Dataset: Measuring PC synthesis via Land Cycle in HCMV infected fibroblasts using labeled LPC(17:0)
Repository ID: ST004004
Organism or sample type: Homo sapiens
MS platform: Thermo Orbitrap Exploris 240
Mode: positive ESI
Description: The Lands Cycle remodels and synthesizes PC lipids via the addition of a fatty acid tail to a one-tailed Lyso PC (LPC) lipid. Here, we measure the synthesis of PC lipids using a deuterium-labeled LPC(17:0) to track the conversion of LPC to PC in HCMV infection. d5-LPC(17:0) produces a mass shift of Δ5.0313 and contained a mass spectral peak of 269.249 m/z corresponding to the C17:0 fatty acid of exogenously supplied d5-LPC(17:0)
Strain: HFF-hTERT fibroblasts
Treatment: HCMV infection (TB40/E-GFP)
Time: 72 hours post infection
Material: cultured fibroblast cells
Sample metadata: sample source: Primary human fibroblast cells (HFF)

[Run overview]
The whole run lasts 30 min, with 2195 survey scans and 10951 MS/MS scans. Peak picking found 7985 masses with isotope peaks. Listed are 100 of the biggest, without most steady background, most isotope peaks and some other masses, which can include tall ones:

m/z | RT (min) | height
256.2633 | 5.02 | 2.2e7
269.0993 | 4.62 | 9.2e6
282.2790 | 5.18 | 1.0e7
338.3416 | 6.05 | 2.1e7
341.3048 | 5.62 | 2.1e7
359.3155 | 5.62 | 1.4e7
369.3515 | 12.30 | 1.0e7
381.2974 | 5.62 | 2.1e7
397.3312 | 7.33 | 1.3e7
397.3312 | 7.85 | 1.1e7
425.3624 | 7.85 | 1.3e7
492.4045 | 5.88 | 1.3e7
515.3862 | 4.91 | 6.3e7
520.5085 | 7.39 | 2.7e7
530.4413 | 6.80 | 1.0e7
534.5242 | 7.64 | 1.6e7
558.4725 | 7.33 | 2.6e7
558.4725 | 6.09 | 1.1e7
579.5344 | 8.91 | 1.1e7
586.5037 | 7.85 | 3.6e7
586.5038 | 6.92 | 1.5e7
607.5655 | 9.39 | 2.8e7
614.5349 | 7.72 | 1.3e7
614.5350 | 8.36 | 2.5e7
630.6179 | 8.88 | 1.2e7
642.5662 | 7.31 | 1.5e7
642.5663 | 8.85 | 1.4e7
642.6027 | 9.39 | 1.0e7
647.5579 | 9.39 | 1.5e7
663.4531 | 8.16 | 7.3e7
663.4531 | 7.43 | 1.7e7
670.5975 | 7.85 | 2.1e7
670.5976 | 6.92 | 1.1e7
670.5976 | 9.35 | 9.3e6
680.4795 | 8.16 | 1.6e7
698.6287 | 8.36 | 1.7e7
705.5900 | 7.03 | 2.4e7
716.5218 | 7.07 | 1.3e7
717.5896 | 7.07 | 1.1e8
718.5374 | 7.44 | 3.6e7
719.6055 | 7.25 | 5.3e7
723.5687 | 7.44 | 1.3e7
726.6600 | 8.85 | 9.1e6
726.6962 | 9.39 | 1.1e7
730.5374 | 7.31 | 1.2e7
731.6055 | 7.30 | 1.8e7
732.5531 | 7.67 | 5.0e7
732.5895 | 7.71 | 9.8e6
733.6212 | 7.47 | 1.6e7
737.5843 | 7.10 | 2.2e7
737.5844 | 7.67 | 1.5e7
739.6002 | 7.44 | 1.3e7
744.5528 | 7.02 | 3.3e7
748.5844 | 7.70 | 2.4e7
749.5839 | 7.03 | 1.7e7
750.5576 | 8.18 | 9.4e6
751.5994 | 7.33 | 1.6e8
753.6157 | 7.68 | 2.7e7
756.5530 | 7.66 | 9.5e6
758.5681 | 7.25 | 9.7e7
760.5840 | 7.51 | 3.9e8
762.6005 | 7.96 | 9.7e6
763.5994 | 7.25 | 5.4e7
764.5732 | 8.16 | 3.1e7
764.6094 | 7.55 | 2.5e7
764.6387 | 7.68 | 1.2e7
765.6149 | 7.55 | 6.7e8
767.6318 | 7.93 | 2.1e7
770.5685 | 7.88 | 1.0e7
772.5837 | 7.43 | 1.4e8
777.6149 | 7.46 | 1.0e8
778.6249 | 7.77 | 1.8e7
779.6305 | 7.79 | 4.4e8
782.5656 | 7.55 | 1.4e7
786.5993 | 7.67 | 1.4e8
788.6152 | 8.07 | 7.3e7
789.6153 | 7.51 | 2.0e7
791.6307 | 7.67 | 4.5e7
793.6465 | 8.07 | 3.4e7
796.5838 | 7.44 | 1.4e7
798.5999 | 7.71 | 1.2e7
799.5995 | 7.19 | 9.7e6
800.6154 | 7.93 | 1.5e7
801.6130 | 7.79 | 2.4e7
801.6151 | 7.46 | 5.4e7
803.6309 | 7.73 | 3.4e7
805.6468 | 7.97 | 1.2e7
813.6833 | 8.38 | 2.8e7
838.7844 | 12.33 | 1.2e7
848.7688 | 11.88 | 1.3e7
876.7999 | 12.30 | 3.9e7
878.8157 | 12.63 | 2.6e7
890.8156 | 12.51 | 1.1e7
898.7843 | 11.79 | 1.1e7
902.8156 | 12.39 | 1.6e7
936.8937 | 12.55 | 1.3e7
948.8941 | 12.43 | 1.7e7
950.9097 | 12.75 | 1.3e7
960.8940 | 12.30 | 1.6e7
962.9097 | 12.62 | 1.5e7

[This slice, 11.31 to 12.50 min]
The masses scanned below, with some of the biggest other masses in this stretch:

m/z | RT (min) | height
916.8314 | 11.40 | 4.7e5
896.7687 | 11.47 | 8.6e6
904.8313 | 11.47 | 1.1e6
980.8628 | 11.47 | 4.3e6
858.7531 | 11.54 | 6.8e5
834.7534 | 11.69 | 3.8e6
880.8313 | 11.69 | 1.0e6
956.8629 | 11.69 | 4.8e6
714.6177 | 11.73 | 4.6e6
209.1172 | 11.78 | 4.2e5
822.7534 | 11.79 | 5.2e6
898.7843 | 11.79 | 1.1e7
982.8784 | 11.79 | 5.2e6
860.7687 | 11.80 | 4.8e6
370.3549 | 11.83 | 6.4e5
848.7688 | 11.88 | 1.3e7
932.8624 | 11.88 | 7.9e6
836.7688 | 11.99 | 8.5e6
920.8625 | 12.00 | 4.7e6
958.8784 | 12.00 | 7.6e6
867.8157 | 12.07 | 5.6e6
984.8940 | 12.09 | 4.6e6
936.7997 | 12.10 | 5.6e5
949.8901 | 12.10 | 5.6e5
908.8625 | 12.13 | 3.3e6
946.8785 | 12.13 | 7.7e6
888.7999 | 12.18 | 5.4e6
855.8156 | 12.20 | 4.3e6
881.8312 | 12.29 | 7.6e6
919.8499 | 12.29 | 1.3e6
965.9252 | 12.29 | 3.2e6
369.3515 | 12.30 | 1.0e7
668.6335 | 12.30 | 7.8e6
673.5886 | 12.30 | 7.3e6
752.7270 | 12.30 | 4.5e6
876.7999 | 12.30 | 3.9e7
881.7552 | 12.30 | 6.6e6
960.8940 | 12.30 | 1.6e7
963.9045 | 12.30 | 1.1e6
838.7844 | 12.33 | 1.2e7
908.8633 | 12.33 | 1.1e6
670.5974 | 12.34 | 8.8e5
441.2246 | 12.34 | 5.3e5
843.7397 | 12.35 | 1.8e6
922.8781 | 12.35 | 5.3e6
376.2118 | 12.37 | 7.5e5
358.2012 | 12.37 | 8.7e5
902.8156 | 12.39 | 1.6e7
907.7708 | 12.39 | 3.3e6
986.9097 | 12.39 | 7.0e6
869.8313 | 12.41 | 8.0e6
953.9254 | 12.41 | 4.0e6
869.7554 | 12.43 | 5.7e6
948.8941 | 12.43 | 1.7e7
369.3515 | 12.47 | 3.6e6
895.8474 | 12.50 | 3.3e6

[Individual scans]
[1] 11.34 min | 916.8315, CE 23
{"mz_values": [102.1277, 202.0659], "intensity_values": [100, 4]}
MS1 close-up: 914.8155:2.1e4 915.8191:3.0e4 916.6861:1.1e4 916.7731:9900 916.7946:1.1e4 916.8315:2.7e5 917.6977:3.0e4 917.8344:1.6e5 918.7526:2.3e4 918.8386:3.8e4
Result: The ion is C58H110NO6+.

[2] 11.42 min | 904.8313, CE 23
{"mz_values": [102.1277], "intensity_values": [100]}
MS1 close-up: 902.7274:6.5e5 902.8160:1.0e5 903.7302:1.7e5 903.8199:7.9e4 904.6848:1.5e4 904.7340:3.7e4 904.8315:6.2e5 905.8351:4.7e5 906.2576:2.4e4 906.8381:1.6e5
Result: The ion is C57H110NO6+. Likely class: Glycerolipids.

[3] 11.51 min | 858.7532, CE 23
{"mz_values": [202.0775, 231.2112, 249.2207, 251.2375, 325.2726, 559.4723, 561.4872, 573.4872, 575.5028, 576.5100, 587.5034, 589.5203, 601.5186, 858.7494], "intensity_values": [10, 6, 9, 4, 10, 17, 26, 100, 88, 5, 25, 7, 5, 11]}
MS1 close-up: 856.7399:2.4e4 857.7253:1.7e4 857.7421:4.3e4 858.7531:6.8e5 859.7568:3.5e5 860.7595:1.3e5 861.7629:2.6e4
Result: [M+NH4]+ of TG 51:4, C54H96O6 (rule-based lipid annotation). Sum composition; the individual chains are not resolved.
Fragment ions: m/z 202.0775 C16H10+• | m/z 231.2112 C17H27+ | m/z 249.2207 C17H29O+ | m/z 251.2375 C17H31O+ | m/z 325.2726 C20H37O3+ | m/z 559.4723 C36H63O4+ | m/z 561.4872 C36H65O4+ | m/z 573.4872 C37H65O4+ | m/z 575.5028 C37H67O4+ | m/z 587.5034 C38H67O4+ | m/z 589.5203 C38H69O4+ | m/z 601.5186 C39H69O4+ | m/z 858.7494 precursor

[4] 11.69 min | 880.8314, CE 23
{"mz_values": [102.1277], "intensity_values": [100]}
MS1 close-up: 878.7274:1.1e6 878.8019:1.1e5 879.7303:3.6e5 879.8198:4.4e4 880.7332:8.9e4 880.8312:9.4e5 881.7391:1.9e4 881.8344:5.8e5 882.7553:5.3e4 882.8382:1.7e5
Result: The ion is C55H110NO6+.

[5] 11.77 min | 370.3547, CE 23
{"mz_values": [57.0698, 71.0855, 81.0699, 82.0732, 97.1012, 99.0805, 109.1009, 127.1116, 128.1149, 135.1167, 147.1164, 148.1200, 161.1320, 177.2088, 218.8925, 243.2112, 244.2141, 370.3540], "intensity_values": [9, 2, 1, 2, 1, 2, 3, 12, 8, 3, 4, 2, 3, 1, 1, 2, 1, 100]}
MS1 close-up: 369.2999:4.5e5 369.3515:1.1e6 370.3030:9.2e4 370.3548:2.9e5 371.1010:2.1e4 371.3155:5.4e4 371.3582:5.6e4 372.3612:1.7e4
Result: The ion is C27H45+. What was isolated is the M+1 isotope of that ion.

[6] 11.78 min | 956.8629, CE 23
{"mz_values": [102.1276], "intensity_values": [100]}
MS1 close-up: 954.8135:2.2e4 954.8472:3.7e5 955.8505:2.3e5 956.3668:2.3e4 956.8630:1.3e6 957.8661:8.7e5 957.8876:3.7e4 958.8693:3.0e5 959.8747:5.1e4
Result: The ion is C61H114NO6+. Likely class: Glycerolipids. This scan alone may not settle the call.

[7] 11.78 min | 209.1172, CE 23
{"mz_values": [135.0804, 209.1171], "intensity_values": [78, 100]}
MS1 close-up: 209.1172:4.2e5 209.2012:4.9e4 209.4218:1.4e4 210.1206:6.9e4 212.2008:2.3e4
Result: Ion C12H17O3+, likely [M+H]+ of C12H16O3; structure open.
Fragment ions: m/z 135.0804 C9H11O+ (C3H6O2 lost) | m/z 209.1171 precursor

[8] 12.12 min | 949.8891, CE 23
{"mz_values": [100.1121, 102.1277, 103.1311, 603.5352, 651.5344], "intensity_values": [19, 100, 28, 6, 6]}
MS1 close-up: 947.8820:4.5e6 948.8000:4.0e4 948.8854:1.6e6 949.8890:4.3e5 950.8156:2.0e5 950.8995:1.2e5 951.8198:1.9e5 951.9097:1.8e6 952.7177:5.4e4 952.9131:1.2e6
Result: The ion is C59H117N2O6+. Another ion of the same compound would help confirm this.
Fragment ions: m/z 100.1121 C6H14N+ | m/z 102.1277 C6H16N+

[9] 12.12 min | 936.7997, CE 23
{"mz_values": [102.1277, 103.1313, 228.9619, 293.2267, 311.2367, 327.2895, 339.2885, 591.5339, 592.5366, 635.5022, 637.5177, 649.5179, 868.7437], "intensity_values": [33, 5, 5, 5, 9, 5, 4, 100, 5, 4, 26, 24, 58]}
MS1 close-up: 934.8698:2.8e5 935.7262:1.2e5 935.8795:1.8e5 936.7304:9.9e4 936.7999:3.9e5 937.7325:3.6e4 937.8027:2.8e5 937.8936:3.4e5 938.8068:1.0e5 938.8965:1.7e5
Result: The ion is C60H106NO6+. Likely class: Glycerolipids.
Fragment ions: m/z 293.2267 C22H29+ | m/z 311.2367 C22H31O+ | m/z 327.2895 C20H39O3+ | m/z 339.2885 C21H39O3+ | m/z 591.5339 C38H71O4+ | m/z 635.5022 C42H67O4+ | m/z 637.5177 C42H69O4+ | m/z 649.5179 C43H69O4+

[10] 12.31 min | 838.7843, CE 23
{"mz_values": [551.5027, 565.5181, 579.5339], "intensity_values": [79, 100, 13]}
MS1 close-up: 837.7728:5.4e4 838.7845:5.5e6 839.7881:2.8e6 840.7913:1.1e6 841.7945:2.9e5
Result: Lipid: TG 49:0 (C52H100O6, [M+NH4]+).
Fragment ions: m/z 551.5027 C35H67O4+ | m/z 565.5181 C36H69O4+ | m/z 579.5339 C37H71O4+

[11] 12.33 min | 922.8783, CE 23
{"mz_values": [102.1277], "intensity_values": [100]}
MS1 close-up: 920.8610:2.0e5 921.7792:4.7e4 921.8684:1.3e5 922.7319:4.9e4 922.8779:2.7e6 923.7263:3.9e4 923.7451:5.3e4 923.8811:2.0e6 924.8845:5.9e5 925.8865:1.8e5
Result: Ion formula probably C58H116NO6+. This scan alone may not settle the call.

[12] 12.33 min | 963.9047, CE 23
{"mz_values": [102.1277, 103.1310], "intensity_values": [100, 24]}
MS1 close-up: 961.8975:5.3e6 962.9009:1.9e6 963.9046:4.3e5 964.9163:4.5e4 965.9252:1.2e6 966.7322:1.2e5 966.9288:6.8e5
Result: The ion is C60H119N2O6+. Another ion of the same compound would help confirm this.
Fragment ions: m/z 102.1277 C6H16N+

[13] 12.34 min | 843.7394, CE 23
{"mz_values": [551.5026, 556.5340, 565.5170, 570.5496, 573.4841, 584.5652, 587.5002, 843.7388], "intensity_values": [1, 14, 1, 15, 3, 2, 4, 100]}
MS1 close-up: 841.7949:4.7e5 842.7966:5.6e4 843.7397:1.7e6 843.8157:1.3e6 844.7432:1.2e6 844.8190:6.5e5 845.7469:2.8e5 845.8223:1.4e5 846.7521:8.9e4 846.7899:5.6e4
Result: Appears at about the same time as scan 10, and the two masses fit one molecule, C52H100O6, as [M+NH4]+ there and [M+Na]+ here. So this ion is probably C52H100NaO6+.

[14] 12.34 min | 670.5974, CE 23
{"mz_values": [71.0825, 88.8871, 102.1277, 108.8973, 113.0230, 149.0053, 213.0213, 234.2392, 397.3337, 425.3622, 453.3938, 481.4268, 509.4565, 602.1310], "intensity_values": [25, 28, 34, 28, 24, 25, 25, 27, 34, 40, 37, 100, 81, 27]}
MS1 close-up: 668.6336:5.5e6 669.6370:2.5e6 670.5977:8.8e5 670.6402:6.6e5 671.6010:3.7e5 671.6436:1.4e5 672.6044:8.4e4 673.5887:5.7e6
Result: The ion is C40H80NO6+.

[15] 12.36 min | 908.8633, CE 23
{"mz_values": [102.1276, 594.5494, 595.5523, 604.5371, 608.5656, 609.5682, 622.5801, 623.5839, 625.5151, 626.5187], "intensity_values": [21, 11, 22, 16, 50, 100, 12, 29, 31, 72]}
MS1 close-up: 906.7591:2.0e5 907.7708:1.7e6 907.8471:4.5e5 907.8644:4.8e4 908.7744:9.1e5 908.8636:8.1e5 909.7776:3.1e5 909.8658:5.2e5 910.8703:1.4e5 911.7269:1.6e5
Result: Ion formula probably C57H114NO6+. This scan alone may not settle the call. The spectrum may be mixed.

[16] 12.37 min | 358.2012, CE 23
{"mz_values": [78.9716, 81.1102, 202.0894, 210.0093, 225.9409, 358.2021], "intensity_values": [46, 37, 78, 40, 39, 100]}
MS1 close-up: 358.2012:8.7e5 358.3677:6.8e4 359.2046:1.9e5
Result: The ion is C21H28NO4+. This scan alone may not settle the call.

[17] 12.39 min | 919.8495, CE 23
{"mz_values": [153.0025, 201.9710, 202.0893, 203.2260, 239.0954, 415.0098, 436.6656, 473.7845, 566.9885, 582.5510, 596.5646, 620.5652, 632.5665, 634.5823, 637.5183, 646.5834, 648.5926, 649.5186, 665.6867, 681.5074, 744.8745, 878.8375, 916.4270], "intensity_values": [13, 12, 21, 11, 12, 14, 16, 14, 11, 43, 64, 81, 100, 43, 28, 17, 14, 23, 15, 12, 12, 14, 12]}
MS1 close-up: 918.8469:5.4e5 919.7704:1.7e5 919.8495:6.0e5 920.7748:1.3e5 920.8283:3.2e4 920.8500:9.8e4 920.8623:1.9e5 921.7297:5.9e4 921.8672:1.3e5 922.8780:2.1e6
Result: Ion formula probably C58H112NO6+. What was isolated is the M+1 isotope of that ion.

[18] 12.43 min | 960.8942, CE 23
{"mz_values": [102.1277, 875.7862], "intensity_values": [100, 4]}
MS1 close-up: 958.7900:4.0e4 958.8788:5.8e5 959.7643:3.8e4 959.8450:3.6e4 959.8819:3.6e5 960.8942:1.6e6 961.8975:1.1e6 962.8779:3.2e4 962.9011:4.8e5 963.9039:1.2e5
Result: Ion formula probably C61H118NO6+. Likely class: Glycerolipids.

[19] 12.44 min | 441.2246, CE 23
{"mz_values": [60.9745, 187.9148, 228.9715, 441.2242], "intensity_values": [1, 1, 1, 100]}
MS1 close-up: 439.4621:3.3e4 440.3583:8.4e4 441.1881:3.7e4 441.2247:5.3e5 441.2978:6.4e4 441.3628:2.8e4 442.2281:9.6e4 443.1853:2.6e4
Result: Ion formula probably C24H34NaO6+. Another ion of the same compound would help confirm this.

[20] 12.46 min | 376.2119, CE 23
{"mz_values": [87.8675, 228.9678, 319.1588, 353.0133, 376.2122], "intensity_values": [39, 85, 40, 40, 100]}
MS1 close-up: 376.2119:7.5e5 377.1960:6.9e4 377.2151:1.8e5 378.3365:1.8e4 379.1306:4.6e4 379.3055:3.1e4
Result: Ion formula probably C21H30NO5+. This scan alone may not settle the call. Much of the strong signal is not assigned to this ion.

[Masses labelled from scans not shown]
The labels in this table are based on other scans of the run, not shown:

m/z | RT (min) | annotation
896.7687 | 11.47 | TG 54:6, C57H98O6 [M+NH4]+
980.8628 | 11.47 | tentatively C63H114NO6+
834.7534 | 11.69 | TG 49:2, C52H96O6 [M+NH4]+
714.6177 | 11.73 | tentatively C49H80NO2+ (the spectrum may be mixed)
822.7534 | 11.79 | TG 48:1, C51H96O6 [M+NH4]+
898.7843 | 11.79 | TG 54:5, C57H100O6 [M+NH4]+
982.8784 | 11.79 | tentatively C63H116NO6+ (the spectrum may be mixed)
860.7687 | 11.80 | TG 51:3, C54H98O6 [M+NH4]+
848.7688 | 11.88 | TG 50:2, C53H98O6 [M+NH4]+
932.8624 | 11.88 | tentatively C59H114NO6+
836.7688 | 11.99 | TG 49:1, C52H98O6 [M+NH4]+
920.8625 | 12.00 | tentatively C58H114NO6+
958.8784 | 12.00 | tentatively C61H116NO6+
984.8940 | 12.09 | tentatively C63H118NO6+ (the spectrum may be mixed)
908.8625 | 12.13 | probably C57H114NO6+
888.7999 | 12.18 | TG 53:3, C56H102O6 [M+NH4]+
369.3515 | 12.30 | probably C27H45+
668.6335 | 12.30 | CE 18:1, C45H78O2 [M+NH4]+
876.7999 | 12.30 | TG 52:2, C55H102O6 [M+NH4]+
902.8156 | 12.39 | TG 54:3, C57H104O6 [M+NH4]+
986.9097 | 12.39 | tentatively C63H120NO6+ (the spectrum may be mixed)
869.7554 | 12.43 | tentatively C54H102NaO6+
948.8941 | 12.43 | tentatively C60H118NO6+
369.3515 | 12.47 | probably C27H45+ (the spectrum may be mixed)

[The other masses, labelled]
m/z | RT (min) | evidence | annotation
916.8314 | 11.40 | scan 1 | C58H110NO6+
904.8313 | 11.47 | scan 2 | C57H110NO6+
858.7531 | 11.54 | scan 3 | TG 51:4, C54H96O6 [M+NH4]+
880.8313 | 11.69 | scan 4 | C55H110NO6+
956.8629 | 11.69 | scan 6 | probably C61H114NO6+
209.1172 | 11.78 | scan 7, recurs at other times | probably C12H16O3 [M+H]+ (perhaps background, or a peak's tail)
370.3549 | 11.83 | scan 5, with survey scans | probably an isotope peak of 369.3515
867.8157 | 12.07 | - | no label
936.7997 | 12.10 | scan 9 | C60H106NO6+
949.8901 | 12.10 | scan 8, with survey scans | probably an isotope peak of 946.8785, and not the ion that its scan alone suggests
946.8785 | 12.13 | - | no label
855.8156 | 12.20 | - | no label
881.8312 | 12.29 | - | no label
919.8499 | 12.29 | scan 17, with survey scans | probably an isotope peak of 918.8467
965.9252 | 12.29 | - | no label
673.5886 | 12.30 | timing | probably [M+Na]+ of the molecule that gives 668.6335 (CE 18:1)
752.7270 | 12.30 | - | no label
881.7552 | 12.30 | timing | probably [M+Na]+ of the molecule that gives 876.7999 (TG 52:2)
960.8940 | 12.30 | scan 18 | tentatively C61H118NO6+
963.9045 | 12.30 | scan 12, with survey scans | probably an isotope peak of 960.8940, and not the ion that its scan alone suggests
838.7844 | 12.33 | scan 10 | TG 49:0, C52H100O6 [M+NH4]+
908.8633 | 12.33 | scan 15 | tentatively C57H114NO6+ (the spectrum may be mixed)
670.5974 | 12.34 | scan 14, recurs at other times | probably C40H80NO6+ (perhaps background, or a peak's tail)
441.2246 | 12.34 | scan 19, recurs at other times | tentatively C24H34NaO6+ (perhaps background, or a peak's tail)
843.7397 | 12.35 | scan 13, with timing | probably [M+Na]+ of the molecule that gives 838.7844 (TG 49:0)
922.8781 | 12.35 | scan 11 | tentatively C58H116NO6+
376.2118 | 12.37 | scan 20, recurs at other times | tentatively C21H30NO5+ (the spectrum may be mixed) (perhaps background, or a peak's tail)
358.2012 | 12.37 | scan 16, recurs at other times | probably C21H28NO4+ (perhaps background, or a peak's tail)
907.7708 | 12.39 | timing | probably [M+Na]+ of the molecule that gives 902.8156 (TG 54:3)
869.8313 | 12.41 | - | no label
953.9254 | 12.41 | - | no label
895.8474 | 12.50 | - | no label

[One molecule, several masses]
- At 12.30 min, 2 masses probably come from one molecule, TG 52:2 (C55H102O6): 876.7999 [M+NH4]+ and 881.7552 [M+Na]+.
- At 12.30 min, 2 masses probably come from one molecule, CE 18:1 (C45H78O2): 668.6335 [M+NH4]+ and 673.5886 [M+Na]+.
- At 12.33 min, 2 masses probably come from one molecule, TG 49:0 (C52H100O6): 838.7844 [M+NH4]+ and 843.7397 [M+Na]+.
- At 12.39 min, 2 masses probably come from one molecule, TG 54:3 (C57H104O6): 902.8156 [M+NH4]+ and 907.7708 [M+Na]+.